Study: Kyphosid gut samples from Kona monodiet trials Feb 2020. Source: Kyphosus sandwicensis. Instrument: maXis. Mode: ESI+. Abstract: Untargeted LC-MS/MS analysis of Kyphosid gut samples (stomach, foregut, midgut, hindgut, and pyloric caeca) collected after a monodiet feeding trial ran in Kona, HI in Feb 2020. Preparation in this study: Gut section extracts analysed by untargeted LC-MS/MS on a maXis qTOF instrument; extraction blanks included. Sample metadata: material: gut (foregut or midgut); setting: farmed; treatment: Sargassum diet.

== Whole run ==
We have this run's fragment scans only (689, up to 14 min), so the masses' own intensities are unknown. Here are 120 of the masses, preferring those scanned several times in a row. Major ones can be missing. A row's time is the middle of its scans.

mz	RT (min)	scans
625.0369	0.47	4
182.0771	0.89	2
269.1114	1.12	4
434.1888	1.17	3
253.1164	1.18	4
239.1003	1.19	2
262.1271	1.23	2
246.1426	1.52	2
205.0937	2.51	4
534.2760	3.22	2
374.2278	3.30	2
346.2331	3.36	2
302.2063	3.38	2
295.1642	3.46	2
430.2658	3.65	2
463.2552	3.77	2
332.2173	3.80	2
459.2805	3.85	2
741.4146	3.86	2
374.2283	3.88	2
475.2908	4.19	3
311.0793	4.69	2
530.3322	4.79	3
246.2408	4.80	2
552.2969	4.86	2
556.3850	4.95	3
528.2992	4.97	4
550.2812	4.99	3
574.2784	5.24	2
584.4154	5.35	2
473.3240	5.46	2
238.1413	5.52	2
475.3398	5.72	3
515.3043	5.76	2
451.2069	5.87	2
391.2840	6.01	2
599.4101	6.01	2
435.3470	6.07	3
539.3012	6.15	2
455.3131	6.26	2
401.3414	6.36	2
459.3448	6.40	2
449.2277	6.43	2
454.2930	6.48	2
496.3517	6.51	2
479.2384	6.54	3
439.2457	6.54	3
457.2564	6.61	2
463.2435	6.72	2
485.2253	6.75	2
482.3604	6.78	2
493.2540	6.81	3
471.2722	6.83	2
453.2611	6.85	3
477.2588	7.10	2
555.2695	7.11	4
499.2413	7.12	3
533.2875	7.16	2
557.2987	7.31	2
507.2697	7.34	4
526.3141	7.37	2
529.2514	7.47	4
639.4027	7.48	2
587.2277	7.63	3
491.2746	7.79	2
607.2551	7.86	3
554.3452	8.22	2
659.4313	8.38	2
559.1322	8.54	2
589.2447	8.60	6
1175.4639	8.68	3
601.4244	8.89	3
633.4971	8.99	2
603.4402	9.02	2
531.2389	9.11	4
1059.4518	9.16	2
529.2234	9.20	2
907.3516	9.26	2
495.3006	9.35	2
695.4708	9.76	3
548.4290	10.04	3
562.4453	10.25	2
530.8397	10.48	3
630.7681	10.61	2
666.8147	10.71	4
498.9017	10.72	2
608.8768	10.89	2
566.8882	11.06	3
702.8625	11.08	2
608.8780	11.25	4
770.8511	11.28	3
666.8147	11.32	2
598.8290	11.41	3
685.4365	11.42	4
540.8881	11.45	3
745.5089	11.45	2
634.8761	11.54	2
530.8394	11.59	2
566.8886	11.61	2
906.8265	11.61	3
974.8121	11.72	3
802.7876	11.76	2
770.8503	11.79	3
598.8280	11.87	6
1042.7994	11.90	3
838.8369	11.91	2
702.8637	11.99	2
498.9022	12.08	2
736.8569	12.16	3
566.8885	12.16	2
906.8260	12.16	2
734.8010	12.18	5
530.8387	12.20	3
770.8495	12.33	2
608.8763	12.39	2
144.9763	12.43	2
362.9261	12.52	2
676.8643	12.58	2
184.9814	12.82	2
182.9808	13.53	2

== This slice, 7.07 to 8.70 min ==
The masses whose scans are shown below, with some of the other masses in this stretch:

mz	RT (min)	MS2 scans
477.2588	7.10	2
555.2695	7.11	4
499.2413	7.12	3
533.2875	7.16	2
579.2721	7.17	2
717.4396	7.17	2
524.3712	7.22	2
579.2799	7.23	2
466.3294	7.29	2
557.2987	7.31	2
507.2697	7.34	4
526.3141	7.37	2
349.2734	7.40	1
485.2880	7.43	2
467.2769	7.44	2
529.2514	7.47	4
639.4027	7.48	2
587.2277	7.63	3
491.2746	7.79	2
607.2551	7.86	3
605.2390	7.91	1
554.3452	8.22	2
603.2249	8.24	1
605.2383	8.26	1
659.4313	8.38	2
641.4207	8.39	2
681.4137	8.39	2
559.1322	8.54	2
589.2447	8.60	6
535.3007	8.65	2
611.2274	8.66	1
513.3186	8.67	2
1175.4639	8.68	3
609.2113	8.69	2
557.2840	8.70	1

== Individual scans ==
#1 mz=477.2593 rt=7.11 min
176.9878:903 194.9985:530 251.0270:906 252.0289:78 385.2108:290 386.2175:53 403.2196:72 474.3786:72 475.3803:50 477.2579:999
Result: The ion is C21H43NaO8P+. Another ion of the same compound would help confirm this.

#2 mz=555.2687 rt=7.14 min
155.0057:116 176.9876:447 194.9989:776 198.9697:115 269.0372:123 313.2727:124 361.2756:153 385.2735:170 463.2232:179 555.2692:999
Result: Likely the lipid LPG 20:4 (C26H45O9P, [M+Na]+).
Assigned peaks:
m/z 555.2692 C26H45NaO9P+ precursor
m/z 361.2756 C23H37O3+
m/z 313.2727 C19H37O3+

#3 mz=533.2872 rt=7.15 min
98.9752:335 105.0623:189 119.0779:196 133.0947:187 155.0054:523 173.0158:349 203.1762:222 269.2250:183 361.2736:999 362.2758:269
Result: Appears at about the same time as scan 2, and together they fit one molecule, C26H45O9P, as [M+Na]+ there and [M+H]+ here. So this ion is probably C26H46O9P+.

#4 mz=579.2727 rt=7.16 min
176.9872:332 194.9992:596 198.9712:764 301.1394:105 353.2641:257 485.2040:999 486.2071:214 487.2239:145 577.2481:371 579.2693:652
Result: A weak lead: LPG 22:6, C28H45O9P, [M+Na]+. This scan alone may not settle the call.
Assigned peaks:
m/z 579.2693 C28H45NaO9P+ precursor
m/z 301.1394 C16H22NaO4+

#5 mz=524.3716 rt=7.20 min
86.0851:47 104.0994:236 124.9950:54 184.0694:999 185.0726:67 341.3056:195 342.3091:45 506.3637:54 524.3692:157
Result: The ion is C26H55NO7P+. This scan alone may not settle the call.

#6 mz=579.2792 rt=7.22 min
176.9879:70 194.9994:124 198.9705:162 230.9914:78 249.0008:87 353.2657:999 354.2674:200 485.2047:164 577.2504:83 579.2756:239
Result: Likely the lipid SQMG 16:0 (C25H48O11S, [M+Na]+).
Assigned peaks:
m/z 579.2756 C25H48NaO11S+ precursor
m/z 353.2657 C19H38NaO4+

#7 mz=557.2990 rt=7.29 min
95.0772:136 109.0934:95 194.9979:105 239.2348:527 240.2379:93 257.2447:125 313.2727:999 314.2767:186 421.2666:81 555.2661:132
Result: Appears at about the same time as scan 6, and together they fit one molecule, C25H48O11S, as [M+Na]+ there and [M+H]+ here. So this ion is probably C25H49O11S+.

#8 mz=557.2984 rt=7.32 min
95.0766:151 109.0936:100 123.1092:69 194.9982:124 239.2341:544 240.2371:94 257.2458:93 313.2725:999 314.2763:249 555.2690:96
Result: Elutes with scan 6, and the two masses fit one molecule, C25H48O11S, as [M+Na]+ there and [M+H]+ here. So this ion is probably C25H49O11S+.

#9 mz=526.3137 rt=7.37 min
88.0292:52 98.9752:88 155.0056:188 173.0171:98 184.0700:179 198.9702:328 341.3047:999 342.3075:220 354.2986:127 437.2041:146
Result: Likely the lipid LPS 18:0 (C24H48NO9P, [M+H]+). This scan alone may not settle the call.
Assigned peaks:
m/z 354.2986 C21H40NO3+
m/z 341.3047 C21H41O3+

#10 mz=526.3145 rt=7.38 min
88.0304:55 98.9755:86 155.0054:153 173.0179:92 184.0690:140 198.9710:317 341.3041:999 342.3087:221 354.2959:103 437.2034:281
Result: The ion is C24H49NO9P+. Class: Glycerophospholipids. This scan alone may not settle the call.
Assigned peaks:
m/z 341.3041 C21H41O3+

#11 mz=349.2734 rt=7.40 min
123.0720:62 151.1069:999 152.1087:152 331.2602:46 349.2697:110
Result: The ion is C22H37O3+. This scan alone may not settle the call. Much of the strong signal is not assigned to this ion.

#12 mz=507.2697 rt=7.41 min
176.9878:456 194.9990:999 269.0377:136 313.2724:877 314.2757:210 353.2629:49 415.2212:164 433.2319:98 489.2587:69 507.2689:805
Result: The ion is C22H45NaO9P+.

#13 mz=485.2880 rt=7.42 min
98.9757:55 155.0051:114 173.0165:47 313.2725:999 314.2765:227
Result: Likely the lipid LPG 16:0 (C22H45O9P, [M+H]+). Another ion of the same compound would help confirm this.
Assigned peaks:
m/z 313.2725 C19H37O3+

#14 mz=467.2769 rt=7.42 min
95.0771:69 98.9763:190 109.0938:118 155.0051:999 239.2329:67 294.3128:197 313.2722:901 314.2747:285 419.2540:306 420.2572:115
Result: The ion is C22H44O8P+. Class: Glycerophospholipids.
Assigned peaks:
m/z 419.2540 C21H40O6P+
m/z 313.2722 C19H37O3+

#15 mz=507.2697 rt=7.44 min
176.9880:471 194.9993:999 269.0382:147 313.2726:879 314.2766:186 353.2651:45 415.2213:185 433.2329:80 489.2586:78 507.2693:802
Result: The ion is C22H45NaO9P+.

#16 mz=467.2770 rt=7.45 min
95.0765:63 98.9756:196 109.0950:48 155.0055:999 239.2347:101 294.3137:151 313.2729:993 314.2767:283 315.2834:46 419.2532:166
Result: The ion is C22H44O8P+. Class: Glycerophospholipids. This scan alone may not settle the call.
Assigned peaks:
m/z 313.2729 C19H37O3+

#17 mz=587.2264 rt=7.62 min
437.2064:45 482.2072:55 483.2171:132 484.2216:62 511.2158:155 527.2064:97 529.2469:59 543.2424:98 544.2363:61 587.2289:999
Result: Precursor loses C2H4O2 to 527.2064. No confident formula. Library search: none.

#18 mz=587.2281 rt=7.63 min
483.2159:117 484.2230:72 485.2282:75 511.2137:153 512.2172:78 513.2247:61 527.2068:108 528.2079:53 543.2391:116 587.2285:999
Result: Precursor loses CO2 to 543.2391, C2H4O2 to 527.2068. No confident formula. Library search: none.

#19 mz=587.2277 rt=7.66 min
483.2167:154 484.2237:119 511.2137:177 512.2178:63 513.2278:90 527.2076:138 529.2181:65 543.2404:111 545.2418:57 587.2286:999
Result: Precursor loses C2H4O2 to 527.2076, C2H2O3 to 513.2278. No confident formula. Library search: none.

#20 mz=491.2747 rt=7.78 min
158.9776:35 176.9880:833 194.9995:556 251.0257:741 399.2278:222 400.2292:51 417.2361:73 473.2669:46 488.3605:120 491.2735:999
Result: The ion is C22H45NaO8P+.

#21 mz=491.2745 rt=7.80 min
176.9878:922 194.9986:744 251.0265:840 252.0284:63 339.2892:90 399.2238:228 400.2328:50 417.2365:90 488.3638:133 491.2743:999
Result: The ion is C22H45NaO8P+.

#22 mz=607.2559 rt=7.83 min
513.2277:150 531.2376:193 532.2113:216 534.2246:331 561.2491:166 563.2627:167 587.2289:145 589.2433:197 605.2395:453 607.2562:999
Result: Ion C35H35N4O6+, likely [M+H]+ of C35H34N4O6; structure open. Class: Tetrapyrroles and derivatives.
Ranked candidates for C35H34N4O6 [M+H]+:
C=Cc1c(C)c2cc3nc(cc4[nH]c(cc5nc(cc1[nH]2)C(C)=C5CCC(=O)O)c(C)c4C=CC(=O)O)C(CCC(=O)O)=C3C, p=0.29
C=CC1=C(C)C2=NC1=CC1=NC(=CC3=NC(=C(CC(=O)OC)C4=NC(=C2)C(C)=C4CCC(=O)O)C(C(=O)O)=C3C)C(CC)=C1C (in silico), p=0.05
none of these, p=0.66
Assigned peaks:
m/z 607.2562 C35H35N4O6+ precursor
m/z 589.2433 C35H33N4O5+
m/z 563.2627 C34H35N4O4+
m/z 561.2491 C34H33N4O4+
m/z 534.2246 C34H32NO5+
m/z 532.2113 C34H30NO5+
m/z 531.2376 C33H31N4O3+

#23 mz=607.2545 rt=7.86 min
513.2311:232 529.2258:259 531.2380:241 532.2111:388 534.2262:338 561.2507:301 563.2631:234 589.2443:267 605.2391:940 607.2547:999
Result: Ion C35H35N4O6+, likely [M+H]+ of C35H34N4O6; structure open.
Ranked candidates for C35H34N4O6 [M+H]+:
C=Cc1c(C)c2cc3nc(cc4[nH]c(cc5nc(cc1[nH]2)C(C)=C5CCC(=O)O)c(C)c4C=CC(=O)O)C(CCC(=O)O)=C3C, p=0.29
C=CC1=C(C)C2=NC1=CC1=NC(=CC3=NC(=C(CC(=O)OC)C4=NC(=C2)C(C)=C4CCC(=O)O)C(C(=O)O)=C3C)C(CC)=C1C (in silico), p=0.05
none of these, p=0.66
Assigned peaks:
m/z 607.2547 C35H35N4O6+ precursor
m/z 589.2443 C35H33N4O5+
m/z 563.2631 C34H35N4O4+
m/z 561.2507 C34H33N4O4+
m/z 534.2262 C34H32NO5+
m/z 532.2111 C34H30NO5+
m/z 531.2380 C33H31N4O3+
m/z 529.2258 C33H29N4O3+
m/z 513.2311 C33H29N4O2+

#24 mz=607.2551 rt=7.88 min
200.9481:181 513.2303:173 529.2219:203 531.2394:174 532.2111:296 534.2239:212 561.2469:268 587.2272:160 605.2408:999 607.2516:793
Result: Ion C35H35N4O6+, likely [M+H]+ of C35H34N4O6; structure open. Class: Tetrapyrroles and derivatives.
Ranked candidates for C35H34N4O6 [M+H]+:
C=Cc1c(C)c2cc3nc(cc4[nH]c(cc5nc(cc1[nH]2)C(C)=C5CCC(=O)O)c(C)c4C=CC(=O)O)C(CCC(=O)O)=C3C, p=0.29
C=CC1=C(C)C2=NC1=CC1=NC(=CC3=NC(=C(CC(=O)OC)C4=NC(=C2)C(C)=C4CCC(=O)O)C(C(=O)O)=C3C)C(CC)=C1C (in silico), p=0.05
none of these, p=0.66
Assigned peaks:
m/z 607.2516 C35H35N4O6+ precursor
m/z 561.2469 C34H33N4O4+
m/z 534.2239 C32H30N4O4+•
m/z 532.2111 C34H30NO5+
m/z 531.2394 C33H31N4O3+
m/z 529.2219 C33H29N4O3+

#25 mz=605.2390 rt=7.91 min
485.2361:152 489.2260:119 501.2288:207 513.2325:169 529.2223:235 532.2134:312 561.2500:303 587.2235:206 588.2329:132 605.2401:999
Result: Tentative composition C35H33N4O6+.

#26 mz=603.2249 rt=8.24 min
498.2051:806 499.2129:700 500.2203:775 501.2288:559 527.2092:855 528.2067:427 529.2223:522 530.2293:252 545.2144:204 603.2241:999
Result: Precursor loses C2H2O3 to 529.2223. Formula candidates: C30H34F3N4O4S+, score 0.15. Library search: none.

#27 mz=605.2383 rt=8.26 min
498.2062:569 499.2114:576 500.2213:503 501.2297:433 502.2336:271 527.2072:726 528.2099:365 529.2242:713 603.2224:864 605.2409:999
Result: Ion C35H33N4O6+, likely [M+H]+ of C35H32N4O6; structure open. This scan alone may not settle the call.
Ranked candidates for C35H32N4O6 [M+H]+:
C=Cc1c(C)c2[nH]c1=CC1=NC(=CC3=C(C)C4=C(O)C(O)(C(=O)OC)C(=C5N=C(C=2)C(C)=C5C=CC(=O)O)C4=N3)C(CC)=C1C, p=0.27
none of these, p=0.73
Assigned peaks:
m/z 605.2409 C35H33N4O6+ precursor
m/z 529.2242 C33H29N4O3+
m/z 527.2072 C33H27N4O3+
m/z 500.2213 C34H30NO3+
m/z 498.2062 C34H28NO3+

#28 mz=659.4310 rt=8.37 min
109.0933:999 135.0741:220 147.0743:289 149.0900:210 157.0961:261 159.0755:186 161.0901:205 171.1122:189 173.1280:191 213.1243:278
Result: Tentative composition C42H59O6+. This scan alone may not settle the call. Much of the strong signal is not assigned to this ion.

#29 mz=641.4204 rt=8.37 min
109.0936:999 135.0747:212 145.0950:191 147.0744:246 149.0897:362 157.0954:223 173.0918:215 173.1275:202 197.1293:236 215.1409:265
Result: Tentative composition C42H57O5+. Another ion of the same compound would help confirm this. Much of the strong signal is not assigned to this ion.

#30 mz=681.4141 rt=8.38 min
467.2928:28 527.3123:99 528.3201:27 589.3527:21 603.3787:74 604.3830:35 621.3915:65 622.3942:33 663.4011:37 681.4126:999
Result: [M+Na]+ of C42H58O6, probably Fucoxanthin, CC(=O)OC1CC(C)(C)C(=C=CC(C)=CC=CC(C)=CC=CC=C(C)C=CC=C(C)C(=O)CC23OC2(C)CC(O)CC3(C)C)C(C)(O)C1.
Ranked candidates for C42H58O6 [M+Na]+:
Fucoxanthin, CC(=O)OC1CC(C)(C)C(=C=CC(C)=CC=CC(C)=CC=CC=C(C)C=CC=C(C)C(=O)CC23OC2(C)CC(O)CC3(C)C)C(C)(O)C1, p=0.80
CC(=O)OC1CC(C)(C)C2(C=CC(C)=CC=CC(C)=CC=CC=C(C)C=CC=C(C)C(=O)CC34OC3(C)CC(O)CC4(C)C)OC2(C)C1, p=0.03
none of these, p=0.17
Assigned peaks:
m/z 681.4126 C42H58NaO6+ precursor
m/z 663.4011 C42H56NaO5+
m/z 621.3915 C40H54NaO4+
m/z 603.3787 C40H52NaO3+
m/z 528.3201 C33H45NaO4+•
m/z 527.3123 C33H44NaO4+

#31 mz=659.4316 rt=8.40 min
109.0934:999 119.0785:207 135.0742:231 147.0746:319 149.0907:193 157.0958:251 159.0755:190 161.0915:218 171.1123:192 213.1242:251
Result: Appears at about the same time as scan 30, and together they fit one molecule, C42H58O6, as [M+Na]+ there and [M+H]+ here. The ion is then C42H59O6+.

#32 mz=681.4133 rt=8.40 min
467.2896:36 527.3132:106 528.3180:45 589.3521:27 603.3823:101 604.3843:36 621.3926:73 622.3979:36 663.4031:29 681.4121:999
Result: [M+Na]+ of C42H58O6, probably Fucoxanthin, CC(=O)OC1CC(C)(C)C(=C=CC(C)=CC=CC(C)=CC=CC=C(C)C=CC=C(C)C(=O)CC23OC2(C)CC(O)CC3(C)C)C(C)(O)C1.
Ranked candidates for C42H58O6 [M+Na]+:
Fucoxanthin, CC(=O)OC1CC(C)(C)C(=C=CC(C)=CC=CC(C)=CC=CC=C(C)C=CC=C(C)C(=O)CC23OC2(C)CC(O)CC3(C)C)C(C)(O)C1, p=0.80
CC(=O)OC1CC(C)(C)C2(C=CC(C)=CC=CC(C)=CC=CC=C(C)C=CC=C(C)C(=O)CC34OC3(C)CC(O)CC4(C)C)OC2(C)C1, p=0.03
none of these, p=0.17
Assigned peaks:
m/z 681.4121 C42H58NaO6+ precursor
m/z 663.4031 C42H56NaO5+
m/z 621.3926 C40H54NaO4+
m/z 467.2896 C31H40NaO2+

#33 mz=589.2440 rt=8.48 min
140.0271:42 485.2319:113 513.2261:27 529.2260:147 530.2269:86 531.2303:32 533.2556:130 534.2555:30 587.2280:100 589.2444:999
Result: Tentative composition C35H33N4O5+. This scan alone may not settle the call.

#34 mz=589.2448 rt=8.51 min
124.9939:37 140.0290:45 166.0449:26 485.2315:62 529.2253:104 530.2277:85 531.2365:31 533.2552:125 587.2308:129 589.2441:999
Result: The ion is C35H33N4O5+. This scan alone may not settle the call.

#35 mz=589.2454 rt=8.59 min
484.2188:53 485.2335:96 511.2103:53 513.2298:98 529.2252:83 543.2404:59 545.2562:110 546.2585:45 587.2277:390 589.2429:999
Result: Tentative composition C35H33N4O5+.

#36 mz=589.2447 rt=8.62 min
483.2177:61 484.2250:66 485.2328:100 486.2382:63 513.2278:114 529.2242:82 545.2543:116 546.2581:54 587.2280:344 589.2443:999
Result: Tentative composition C35H33N4O5+.

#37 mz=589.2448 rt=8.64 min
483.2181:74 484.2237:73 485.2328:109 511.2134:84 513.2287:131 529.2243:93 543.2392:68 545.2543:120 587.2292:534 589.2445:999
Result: Tentative composition C35H33N4O5+.

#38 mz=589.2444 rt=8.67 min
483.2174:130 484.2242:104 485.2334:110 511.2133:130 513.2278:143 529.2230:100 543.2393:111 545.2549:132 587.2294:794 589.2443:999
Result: Tentative composition C35H33N4O5+.
Ranked candidates for C35H32N4O5 [M+H]+:
C=Cc1c(C)c2cc3nc(c4c5[nH]c(cc6nc(cc1[nH]2)C(C)=C6CC)c(C)c5C(=O)C4C(=O)OC)C(C=CC(=O)O)=C3C, p=0.47
none of these, p=0.53
Assigned peaks:
m/z 589.2443 C35H33N4O5+ precursor
m/z 545.2549 C34H33N4O3+
m/z 543.2393 C34H31N4O3+
m/z 529.2230 C33H29N4O3+
m/z 513.2278 C33H29N4O2+
m/z 511.2133 C33H27N4O2+
m/z 484.2242 C29H30N3O4+

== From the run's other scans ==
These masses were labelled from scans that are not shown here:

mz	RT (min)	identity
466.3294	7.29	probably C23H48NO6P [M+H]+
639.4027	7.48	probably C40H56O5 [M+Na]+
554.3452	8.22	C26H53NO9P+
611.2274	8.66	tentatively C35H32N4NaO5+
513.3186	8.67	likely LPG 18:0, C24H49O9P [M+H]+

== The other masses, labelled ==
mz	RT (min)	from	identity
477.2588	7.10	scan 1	probably C21H43NaO8P+
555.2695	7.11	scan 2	likely LPG 20:4, C26H45O9P [M+Na]+
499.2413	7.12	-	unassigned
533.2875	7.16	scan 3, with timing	probably [M+H]+ of the molecule that gives 555.2695 (likely LPG 20:4)
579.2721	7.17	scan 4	tentatively LPG 22:6, C28H45O9P [M+Na]+
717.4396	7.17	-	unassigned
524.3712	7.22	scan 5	probably C26H55NO7P+
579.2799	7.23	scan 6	likely SQMG 16:0, C25H48O11S [M+Na]+
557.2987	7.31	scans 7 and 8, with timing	probably [M+H]+ of the molecule that gives 579.2799 (likely SQMG 16:0)
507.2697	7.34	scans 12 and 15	probably C22H45NaO9P+
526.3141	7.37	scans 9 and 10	likely LPS 18:0, C24H48NO9P [M+H]+
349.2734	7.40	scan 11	probably C22H37O3+ (the spectrum may be mixed)
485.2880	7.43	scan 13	likely LPG 16:0, C22H45O9P [M+H]+
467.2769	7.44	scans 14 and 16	C22H44O8P+
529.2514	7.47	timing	probably [M+2Na-H]+ of the molecule that gives 485.2880 (likely LPG 16:0)
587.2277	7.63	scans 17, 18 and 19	unassigned
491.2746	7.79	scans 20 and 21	probably C22H45NaO8P+
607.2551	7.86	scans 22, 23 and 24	probably C35H34N4O6 [M+H]+
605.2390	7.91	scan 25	tentatively C35H33N4O6+
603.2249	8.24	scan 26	unassigned
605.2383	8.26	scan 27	probably C35H32N4O6 [M+H]+
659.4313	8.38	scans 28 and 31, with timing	probably [M+H]+ of the molecule that gives 681.4137 (likely Fucoxanthin)
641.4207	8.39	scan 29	tentatively C42H57O5+ (the spectrum may be mixed)
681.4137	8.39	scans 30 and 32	likely Fucoxanthin, C42H58O6 [M+Na]+
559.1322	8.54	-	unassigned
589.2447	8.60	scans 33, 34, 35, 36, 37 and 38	tentatively C35H33N4O5+
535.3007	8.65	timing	probably [M+Na]+ of the molecule that gives 513.3186 (likely LPG 18:0)
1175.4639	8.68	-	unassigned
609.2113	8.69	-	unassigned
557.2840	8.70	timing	probably [M+2Na-H]+ of the molecule that gives 513.3186 (likely LPG 18:0)

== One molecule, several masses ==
- At 7.11 min, 2 masses probably come from one molecule, likely LPG 20:4 (C26H45O9P): 555.2695 [M+Na]+ and 533.2875 [M+H]+.
- At 7.23 min, 2 masses probably come from one molecule, likely SQMG 16:0 (C25H48O11S): 579.2799 [M+Na]+ and 557.2987 [M+H]+.
- At 7.43 min, 2 masses probably come from one molecule, likely LPG 16:0 (C22H45O9P): 485.2880 [M+H]+ and 529.2514 [M+2Na-H]+.
- At 8.39 min, 2 masses probably come from one molecule, likely Fucoxanthin (C42H58O6): 681.4137 [M+Na]+ and 659.4313 [M+H]+.
- At 8.67 min, 3 masses probably come from one molecule, likely LPG 18:0 (C24H49O9P): 513.3186 [M+H]+, 535.3007 [M+Na]+ and 557.2840 [M+2Na-H]+.